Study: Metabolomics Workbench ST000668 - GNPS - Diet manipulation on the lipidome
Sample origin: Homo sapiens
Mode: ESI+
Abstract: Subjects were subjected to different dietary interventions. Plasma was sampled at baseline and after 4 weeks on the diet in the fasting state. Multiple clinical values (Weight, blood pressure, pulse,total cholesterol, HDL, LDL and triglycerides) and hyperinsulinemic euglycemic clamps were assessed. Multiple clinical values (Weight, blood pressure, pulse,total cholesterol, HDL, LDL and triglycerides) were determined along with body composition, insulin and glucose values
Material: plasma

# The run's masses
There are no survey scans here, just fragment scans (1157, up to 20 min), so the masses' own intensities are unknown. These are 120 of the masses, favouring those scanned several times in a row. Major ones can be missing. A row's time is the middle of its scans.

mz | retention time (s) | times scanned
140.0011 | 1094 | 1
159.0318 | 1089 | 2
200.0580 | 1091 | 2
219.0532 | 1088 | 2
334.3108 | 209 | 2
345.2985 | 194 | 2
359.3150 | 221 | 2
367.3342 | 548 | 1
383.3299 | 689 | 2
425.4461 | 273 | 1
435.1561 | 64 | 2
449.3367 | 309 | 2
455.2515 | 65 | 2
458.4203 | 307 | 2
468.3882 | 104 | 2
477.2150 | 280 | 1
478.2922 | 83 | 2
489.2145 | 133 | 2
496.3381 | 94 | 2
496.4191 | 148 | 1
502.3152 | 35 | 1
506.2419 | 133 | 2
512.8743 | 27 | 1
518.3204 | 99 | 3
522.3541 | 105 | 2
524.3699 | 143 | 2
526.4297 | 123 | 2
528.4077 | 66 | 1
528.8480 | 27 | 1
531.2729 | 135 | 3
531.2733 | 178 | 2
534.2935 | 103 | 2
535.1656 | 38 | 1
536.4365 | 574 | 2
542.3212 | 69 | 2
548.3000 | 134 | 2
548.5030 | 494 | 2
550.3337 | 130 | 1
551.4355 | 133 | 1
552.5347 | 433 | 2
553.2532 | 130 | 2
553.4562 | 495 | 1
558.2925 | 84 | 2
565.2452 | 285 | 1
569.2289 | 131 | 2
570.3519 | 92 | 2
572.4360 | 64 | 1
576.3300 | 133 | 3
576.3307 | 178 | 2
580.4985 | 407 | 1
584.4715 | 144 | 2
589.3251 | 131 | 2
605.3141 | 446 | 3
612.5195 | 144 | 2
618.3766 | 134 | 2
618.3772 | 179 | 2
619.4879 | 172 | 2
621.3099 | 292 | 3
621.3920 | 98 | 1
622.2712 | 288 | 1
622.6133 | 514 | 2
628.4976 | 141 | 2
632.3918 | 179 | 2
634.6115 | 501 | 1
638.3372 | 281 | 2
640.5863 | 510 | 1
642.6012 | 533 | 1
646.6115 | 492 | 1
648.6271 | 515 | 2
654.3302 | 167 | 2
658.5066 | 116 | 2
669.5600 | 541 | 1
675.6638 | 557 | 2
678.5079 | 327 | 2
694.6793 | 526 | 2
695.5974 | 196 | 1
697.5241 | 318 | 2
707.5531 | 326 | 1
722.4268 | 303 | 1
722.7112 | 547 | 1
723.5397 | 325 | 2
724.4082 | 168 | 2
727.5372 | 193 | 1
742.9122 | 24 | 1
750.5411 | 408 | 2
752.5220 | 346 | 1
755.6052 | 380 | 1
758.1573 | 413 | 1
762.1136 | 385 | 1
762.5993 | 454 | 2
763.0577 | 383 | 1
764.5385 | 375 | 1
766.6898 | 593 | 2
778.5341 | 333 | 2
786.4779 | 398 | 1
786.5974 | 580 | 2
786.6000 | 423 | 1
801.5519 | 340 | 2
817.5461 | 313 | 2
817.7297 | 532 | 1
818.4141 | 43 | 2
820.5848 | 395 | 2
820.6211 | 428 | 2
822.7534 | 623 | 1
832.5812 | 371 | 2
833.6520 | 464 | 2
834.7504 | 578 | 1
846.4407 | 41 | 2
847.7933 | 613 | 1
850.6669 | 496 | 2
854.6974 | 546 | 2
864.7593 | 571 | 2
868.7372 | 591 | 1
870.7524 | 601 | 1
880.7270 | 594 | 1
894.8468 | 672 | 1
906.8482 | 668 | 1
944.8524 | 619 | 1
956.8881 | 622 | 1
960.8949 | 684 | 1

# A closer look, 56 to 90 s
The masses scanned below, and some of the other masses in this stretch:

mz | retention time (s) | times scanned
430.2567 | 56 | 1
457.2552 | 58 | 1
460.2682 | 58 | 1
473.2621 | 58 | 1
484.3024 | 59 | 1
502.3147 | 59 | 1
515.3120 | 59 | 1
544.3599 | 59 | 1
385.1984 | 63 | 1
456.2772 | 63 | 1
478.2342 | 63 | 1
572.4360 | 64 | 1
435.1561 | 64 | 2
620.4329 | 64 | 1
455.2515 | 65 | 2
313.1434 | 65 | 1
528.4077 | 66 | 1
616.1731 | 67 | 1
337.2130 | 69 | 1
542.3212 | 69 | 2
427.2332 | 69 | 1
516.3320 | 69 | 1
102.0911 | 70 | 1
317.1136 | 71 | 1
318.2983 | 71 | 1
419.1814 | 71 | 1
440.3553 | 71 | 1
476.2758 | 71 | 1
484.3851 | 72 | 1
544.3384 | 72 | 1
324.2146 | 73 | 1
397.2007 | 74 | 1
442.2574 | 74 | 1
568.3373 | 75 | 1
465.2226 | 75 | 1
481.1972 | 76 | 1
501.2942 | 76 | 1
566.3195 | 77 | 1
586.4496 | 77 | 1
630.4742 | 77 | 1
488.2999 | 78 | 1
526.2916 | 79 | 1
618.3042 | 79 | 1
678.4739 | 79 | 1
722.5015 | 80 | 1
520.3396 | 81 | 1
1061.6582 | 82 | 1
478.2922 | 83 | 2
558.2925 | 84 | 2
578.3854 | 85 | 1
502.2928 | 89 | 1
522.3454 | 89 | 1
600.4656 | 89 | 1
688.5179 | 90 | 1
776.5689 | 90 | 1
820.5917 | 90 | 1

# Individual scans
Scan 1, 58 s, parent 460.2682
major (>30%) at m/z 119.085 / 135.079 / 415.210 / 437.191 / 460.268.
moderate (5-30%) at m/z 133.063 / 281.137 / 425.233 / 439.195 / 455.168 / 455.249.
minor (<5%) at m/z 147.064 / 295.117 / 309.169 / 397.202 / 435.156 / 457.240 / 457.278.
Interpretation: Ion formula probably C26H38NO6+. (p = 0.59).
Fragment ions: 119.085 C9H11+ | 133.063 C9H9O+ | 135.079 C9H11O+ | 281.137 C15H21O5+ (C11H17NO lost) | 415.210 C24H31O6+ (C2H7N lost) | 425.233 C26H33O5+ (H2O + NH3 lost) | 460.268 C26H38NO6+ (precursor)

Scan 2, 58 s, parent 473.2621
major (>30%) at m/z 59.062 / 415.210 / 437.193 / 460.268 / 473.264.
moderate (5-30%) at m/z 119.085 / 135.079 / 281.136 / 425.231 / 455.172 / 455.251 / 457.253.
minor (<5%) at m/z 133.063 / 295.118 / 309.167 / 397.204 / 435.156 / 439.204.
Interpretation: Ion formula probably C22H43NaO7P+. Another ion of the same compound would help confirm this. Much of the strong signal is not assigned to this ion.

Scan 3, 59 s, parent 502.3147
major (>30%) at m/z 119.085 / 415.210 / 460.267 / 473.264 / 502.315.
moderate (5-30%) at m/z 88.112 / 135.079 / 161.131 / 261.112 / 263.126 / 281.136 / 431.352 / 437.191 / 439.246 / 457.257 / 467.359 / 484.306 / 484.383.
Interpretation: Ion formula probably C29H44NO6+. (p = 0.54).
Fragment ions: 88.112 C5H14N+ | 119.085 C9H11+ | 135.079 C9H11O+ | 161.131 C12H17+ | 261.112 C15H17O4+ | 263.126 C15H19O4+ | 281.136 C15H21O5+ | 415.210 C24H31O6+ (C5H13N lost) | 439.246 C27H35O5+ | 457.257 C27H37O6+ (C2H7N lost) | 460.267 C26H38NO6+ (C3H6 lost) | 484.306 C29H42NO5+ (H2O lost) | 502.315 C29H44NO6+ (precursor)

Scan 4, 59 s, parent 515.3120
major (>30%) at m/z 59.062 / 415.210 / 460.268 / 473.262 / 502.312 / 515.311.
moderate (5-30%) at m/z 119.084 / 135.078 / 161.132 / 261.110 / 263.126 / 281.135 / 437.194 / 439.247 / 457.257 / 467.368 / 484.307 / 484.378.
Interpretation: Neutral losses: C3H6 to 473.262. Fragments with one fitting formula: 161.132 C12H17+.

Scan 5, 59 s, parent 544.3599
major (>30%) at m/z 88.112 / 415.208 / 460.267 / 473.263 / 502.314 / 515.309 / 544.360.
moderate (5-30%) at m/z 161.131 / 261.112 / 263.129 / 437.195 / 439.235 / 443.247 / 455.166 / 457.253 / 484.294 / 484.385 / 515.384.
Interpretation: Neutral losses: C3H6 to 502.314. Fragments with one fitting formula: 88.112 C5H14N+.

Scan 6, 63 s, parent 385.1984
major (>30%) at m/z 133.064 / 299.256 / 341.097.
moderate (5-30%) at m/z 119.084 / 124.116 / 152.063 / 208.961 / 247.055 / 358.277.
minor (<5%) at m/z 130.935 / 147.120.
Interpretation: Ion formula probably C23H29O5+. This scan alone may not settle the call. Much of the strong signal is not assigned to this ion.

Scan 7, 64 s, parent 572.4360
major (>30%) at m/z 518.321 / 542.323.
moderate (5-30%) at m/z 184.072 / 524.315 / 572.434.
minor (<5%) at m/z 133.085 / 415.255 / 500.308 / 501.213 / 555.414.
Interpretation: The ion is C28H62NO10+. This scan alone may not settle the call. Much of the strong signal is not assigned to this ion.

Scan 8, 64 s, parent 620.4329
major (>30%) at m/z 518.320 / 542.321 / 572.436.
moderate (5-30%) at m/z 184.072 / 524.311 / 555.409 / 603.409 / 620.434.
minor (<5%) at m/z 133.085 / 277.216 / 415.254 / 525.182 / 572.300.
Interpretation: Ion formula probably C32H62NO10+. This scan alone may not settle the call. Much of the strong signal is not assigned to this ion.

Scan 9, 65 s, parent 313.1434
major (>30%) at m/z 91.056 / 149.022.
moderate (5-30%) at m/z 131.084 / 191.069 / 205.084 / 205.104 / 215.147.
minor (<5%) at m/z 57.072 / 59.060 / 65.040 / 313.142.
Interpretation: Tentatively Benzyl butyl phthalate, CCCCOC(=O)c1ccccc1C(=O)OCc1ccccc1 or a related isomer (C19H20O4, [M+H]+). This scan alone may not settle the call. (p = 0.63).
Structure candidates for C19H20O4 [M+H]+, most likely first: Benzyl butyl phthalate, CCCCOC(=O)c1ccccc1C(=O)OCc1ccccc1 42% | something else 58%
Fragment ions: 149.022 C8H5O3+ (C11H16O lost) | 191.069 C11H11O3+ (C8H10O lost) | 205.084 C12H13O3+ (C7H8O lost) | 313.142 C19H21O4+ (precursor)

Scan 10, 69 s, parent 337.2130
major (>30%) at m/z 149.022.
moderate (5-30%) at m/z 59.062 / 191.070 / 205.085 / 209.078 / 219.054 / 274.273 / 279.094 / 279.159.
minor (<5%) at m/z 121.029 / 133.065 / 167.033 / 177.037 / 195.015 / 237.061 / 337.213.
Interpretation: Ion formula probably C18H34KO3+. Another ion of the same compound would help confirm this.

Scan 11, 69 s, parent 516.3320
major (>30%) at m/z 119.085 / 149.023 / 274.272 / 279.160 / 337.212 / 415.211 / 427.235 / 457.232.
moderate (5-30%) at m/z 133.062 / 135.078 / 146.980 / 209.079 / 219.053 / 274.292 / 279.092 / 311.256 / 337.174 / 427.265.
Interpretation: Fragments with one fitting formula: 119.085 C9H11+.

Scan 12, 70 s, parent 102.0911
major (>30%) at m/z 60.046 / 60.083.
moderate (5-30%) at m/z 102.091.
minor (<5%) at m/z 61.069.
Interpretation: Ion formula probably C5H12NO+. Much of the strong signal is not assigned to this ion.

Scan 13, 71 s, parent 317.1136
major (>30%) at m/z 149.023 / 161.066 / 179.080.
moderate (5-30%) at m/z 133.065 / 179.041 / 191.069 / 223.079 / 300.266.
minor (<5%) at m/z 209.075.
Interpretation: Ion formula probably C16H22KO4+. Another ion of the same compound would help confirm this.

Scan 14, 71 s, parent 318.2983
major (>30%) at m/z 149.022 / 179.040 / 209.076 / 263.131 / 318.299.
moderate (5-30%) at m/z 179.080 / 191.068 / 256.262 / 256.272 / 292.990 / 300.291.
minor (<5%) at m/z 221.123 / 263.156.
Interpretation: Ion formula probably C18H40NO3+. This scan alone may not settle the call.

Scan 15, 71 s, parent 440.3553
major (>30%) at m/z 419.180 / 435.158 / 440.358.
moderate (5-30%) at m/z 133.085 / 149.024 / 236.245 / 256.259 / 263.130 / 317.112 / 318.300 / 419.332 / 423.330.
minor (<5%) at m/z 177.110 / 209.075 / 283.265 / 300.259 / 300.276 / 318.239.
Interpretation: Ion formula probably C22H50NO7+. This scan alone may not settle the call. Much of the strong signal is not assigned to this ion.

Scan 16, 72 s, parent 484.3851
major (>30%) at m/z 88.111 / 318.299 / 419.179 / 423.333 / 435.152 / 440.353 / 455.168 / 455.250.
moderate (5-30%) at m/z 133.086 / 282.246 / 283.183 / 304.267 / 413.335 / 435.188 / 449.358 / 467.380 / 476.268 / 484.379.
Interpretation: Ion formula probably C24H54NO8+. This scan alone may not settle the call. Much of the strong signal is not assigned to this ion.

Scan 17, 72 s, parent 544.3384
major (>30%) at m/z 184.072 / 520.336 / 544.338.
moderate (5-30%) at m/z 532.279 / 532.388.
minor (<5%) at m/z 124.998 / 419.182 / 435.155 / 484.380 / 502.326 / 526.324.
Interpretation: Ion C28H51NO7P+, likely [M+H]+ of C28H50NO7P; structure open. (p = 0.92).
Fragment ions: 184.072 C5H15NO4P+ | 544.338 C28H51NO7P+ (precursor)

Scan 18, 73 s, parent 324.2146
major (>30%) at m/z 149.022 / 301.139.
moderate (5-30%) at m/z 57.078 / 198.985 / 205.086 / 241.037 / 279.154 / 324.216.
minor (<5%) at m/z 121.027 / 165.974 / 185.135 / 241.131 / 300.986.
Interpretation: Ion formula probably C18H30NO4+. Much of the strong signal is not assigned to this ion.

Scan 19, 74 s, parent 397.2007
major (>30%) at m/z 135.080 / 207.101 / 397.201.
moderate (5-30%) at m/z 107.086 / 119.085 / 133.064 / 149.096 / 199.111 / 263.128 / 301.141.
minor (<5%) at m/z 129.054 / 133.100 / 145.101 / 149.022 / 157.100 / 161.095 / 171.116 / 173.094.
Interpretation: Ion formula probably C24H29O5+. (p = 0.58).
Structure candidates for C24H30O6 [M+H-H2O]+, most likely first: Dimethyldibenzylidene sorbitol, Cc1ccc(C2OC3COC(c4ccc(C)c(C)c4)OC3C(C(O)CO)O2)cc1C 10% | Cc1cc(C)cc(C2OC3COC(c4cc(C)cc(C)c4)OC3C(C(O)CO)O2)c1 3% | something else 87%
Fragment ions: 107.086 C8H11+ | 119.085 C9H11+ | 129.054 C6H9O3+ | 133.064 C9H9O+ | 133.100 C10H13+ | 135.080 C9H11O+ | 145.101 C11H13+ | 149.022 C8H5O3+ | 149.096 C10H13O+ | 157.100 C12H13+ | 161.095 C11H13O+ | 171.116 C13H15+ | 173.094 C12H13O+ | 199.111 C14H15O+ (C10H14O4 lost) | 207.101 C12H15O3+ (C12H14O2 lost) | 263.128 C15H19O4+ (C9H10O lost) | 301.141 C18H21O4+ (C6H8O lost) | 397.201 C24H29O5+ (precursor)

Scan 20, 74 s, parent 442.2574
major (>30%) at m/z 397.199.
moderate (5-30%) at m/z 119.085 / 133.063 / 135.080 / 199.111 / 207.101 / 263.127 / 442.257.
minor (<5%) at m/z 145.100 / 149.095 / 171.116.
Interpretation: Ion formula probably C26H36NO5+. (p = 0.56).
Fragment ions: 119.085 C9H11+ | 133.063 C9H9O+ | 135.080 C9H11O+ | 199.111 C14H15O+ | 207.101 C12H15O3+ | 263.127 C15H19O4+ (C11H17NO lost) | 397.199 C24H29O5+ (C2H7N lost) | 442.257 C26H36NO5+ (precursor)

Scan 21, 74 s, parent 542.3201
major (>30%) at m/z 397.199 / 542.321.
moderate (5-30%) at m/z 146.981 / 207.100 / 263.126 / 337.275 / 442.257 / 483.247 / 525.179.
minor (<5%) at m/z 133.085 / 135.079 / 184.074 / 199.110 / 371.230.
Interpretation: Ion C26H50NNaO7P+, likely [M+Na]+ of C26H50NO7P; structure open. (p = 0.86). Likely class: Glycerophospholipids. This scan alone may not settle the call.
Fragment ions: 146.981 C2H5NaO4P+ | 207.100 C12H15O3+ | 371.230 C18H37NaO4P+ (C8H13NO3 lost) | 483.247 C23H41NaO7P+ (C3H9N lost) | 542.321 C26H50NNaO7P+ (precursor)

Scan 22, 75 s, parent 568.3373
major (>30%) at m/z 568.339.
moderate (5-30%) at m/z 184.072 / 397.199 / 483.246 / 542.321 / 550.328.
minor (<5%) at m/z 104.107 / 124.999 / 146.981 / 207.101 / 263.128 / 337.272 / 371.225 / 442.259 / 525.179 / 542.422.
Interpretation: Likely the lipid LPC 22:6 (C30H50NO7P, [M+H]+). (p = 0.78).
Fragment ions: 104.107 C5H14NO+ | 124.999 C2H6O4P+ | 184.072 C5H15NO4P+ | 263.128 C15H19O4+ | 337.272 C21H37O3+ | 397.199 C20H32NO5P+• | 483.246 C25H40O7P+ (C5H11N lost) | 542.321 C28H49NO7P+ (C2H2 lost) | 550.328 C30H49NO6P+ (H2O lost) | 568.339 C30H51NO7P+ (precursor)

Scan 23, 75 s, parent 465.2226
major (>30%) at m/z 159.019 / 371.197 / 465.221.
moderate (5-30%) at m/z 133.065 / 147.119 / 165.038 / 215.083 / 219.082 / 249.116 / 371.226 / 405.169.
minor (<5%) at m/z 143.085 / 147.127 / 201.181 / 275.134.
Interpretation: Ion formula probably C26H34NaO6+. This scan alone may not settle the call. (p = 0.75).
Fragment ions: 133.065 C9H9O+ | 165.038 C5H9O6+ | 219.082 C7H16NaO6+ | 405.169 C23H26NaO5+ (C3H8O lost) | 465.221 C26H34NaO6+ (precursor)

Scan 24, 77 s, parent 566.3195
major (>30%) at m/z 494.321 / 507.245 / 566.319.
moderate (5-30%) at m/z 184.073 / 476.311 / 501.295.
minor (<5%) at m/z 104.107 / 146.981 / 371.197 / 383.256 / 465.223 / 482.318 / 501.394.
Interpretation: Elutes with scan 17, and the two masses fit one molecule, C28H50NO7P, as [M+H]+ there and [M+Na]+ here. Likely the lipid LPC 20:4 (C28H50NO7P, [M+Na]+). (p = 0.77).
Fragment ions: 146.981 C2H5NaO4P+ | 507.245 C25H41NaO7P+ (C3H9N lost) | 566.319 C28H50NNaO7P+ (precursor)

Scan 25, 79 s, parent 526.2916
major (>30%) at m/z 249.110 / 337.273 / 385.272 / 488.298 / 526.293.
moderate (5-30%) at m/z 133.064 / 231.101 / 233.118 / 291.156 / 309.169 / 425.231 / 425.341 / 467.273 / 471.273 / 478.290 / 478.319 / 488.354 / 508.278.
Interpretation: Level 3: LPE 22:6 | C27H44NO7P | [M+H]+.
Fragment ions: 133.064 C9H9O+ | 231.101 C14H15O3+ | 233.118 C14H17O3+ | 249.110 C14H17O4+ | 291.156 C17H23O4+ | 337.273 C21H37O3+ (C6H8NO4P lost) | 385.272 C25H37O3+ (C2H8NO4P lost) | 471.273 C24H42NO6P+• | 508.278 C27H43NO6P+ (H2O lost) | 526.293 C27H45NO7P+ (precursor)

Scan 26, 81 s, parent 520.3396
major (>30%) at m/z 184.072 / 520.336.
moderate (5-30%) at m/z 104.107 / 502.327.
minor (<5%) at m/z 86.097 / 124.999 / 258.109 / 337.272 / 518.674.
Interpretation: LPC 18:2, C26H50NO7P, [M+H]+; lysophosphatidylcholine by its class-specific fragments.
Fragment ions: 104.107 C5H14NO+ | 124.999 C2H6O4P+ | 184.072 C5H15NO4P+ | 502.327 C26H49NO6P+ (H2O lost) | 520.336 C26H51NO7P+ (precursor)

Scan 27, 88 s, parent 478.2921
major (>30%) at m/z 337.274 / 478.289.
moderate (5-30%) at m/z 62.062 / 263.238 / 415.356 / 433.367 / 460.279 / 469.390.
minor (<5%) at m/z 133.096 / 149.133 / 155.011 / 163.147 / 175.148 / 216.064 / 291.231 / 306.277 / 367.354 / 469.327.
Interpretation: Level 3: LPE 18:2 | C23H44NO7P | [M+H]+.
Fragment ions: 155.011 C3H8O5P+ | 163.147 C12H19+ | 175.148 C13H19+ | 263.238 C18H31O+ | 291.231 C19H31O2+ | 306.277 C20H36NO+ (C3H9O6P lost) | 337.274 C21H37O3+ (C2H8NO4P lost) | 460.279 C23H43NO6P+ (H2O lost) | 478.289 C23H45NO7P+ (precursor)

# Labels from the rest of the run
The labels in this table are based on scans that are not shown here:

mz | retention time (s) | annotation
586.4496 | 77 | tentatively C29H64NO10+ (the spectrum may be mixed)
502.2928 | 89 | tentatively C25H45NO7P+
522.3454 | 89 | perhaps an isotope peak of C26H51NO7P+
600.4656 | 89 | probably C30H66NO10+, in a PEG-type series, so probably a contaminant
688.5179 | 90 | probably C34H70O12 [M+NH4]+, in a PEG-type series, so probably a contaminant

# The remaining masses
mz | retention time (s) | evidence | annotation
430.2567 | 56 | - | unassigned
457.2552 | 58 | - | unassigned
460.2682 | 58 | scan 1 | tentatively C26H38NO6+
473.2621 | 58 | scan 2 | tentatively C22H43NaO7P+ (the spectrum may be mixed)
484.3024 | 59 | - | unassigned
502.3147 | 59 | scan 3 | tentatively C29H44NO6+
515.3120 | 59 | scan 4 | unassigned
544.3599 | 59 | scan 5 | unassigned
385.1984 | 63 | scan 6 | tentatively C23H29O5+ (the spectrum may be mixed)
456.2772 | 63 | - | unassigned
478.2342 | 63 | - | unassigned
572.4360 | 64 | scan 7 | probably C28H62NO10+ (the spectrum may be mixed)
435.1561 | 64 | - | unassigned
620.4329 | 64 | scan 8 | tentatively C32H62NO10+ (the spectrum may be mixed)
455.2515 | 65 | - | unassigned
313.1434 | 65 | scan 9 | tentatively Benzyl butyl phthalate or an isomer, C19H20O4 [M+H]+, usually a lab contaminant
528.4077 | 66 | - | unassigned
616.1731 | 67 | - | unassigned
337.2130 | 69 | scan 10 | tentatively C18H34KO3+
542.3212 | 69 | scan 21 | probably C26H50NO7P [M+Na]+
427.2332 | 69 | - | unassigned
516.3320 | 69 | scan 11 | unassigned
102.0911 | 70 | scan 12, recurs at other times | tentatively C5H12NO+ (the spectrum may be mixed) (perhaps background, or a peak's tail)
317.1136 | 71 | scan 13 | tentatively C16H22KO4+
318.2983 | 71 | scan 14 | tentatively C18H40NO3+
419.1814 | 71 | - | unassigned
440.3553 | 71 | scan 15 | tentatively C22H50NO7+ (the spectrum may be mixed)
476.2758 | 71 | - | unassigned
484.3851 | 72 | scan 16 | tentatively C24H54NO8+ (the spectrum may be mixed)
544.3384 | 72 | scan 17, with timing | probably [M+H]+ of the molecule that gives 566.3195 (likely LPC 20:4)
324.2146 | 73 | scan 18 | tentatively C18H30NO4+ (the spectrum may be mixed)
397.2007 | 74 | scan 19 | tentatively C24H29O5+
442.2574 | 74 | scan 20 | tentatively C26H36NO5+
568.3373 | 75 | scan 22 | likely LPC 22:6, C30H50NO7P [M+H]+
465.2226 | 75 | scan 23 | tentatively C26H34NaO6+
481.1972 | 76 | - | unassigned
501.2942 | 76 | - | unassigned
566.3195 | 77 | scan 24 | likely LPC 20:4, C28H50NO7P [M+Na]+
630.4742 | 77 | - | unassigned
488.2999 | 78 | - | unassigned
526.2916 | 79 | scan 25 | LPE 22:6, C27H44NO7P [M+H]+
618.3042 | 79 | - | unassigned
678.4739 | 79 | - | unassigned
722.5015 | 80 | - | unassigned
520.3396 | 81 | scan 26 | LPC 18:2, C26H50NO7P [M+H]+
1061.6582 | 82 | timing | probably [2M+Na]+ of the molecule that gives 520.3396 (LPC 18:2)
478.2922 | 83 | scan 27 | LPE 18:2, C23H44NO7P [M+H]+
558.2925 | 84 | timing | probably [M+K]+ of the molecule that gives 520.3396 (LPC 18:2)
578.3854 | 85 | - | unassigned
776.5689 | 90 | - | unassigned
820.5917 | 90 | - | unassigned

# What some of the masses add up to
- At 77 s, 2 masses probably come from one molecule, likely LPC 20:4 (C28H50NO7P): 566.3195 [M+Na]+ and 544.3384 [M+H]+.
- At 81 s, 3 masses probably come from one molecule, LPC 18:2 (C26H50NO7P): 520.3396 [M+H]+, 558.2925 [M+K]+ and 1061.6582 [2M+Na]+.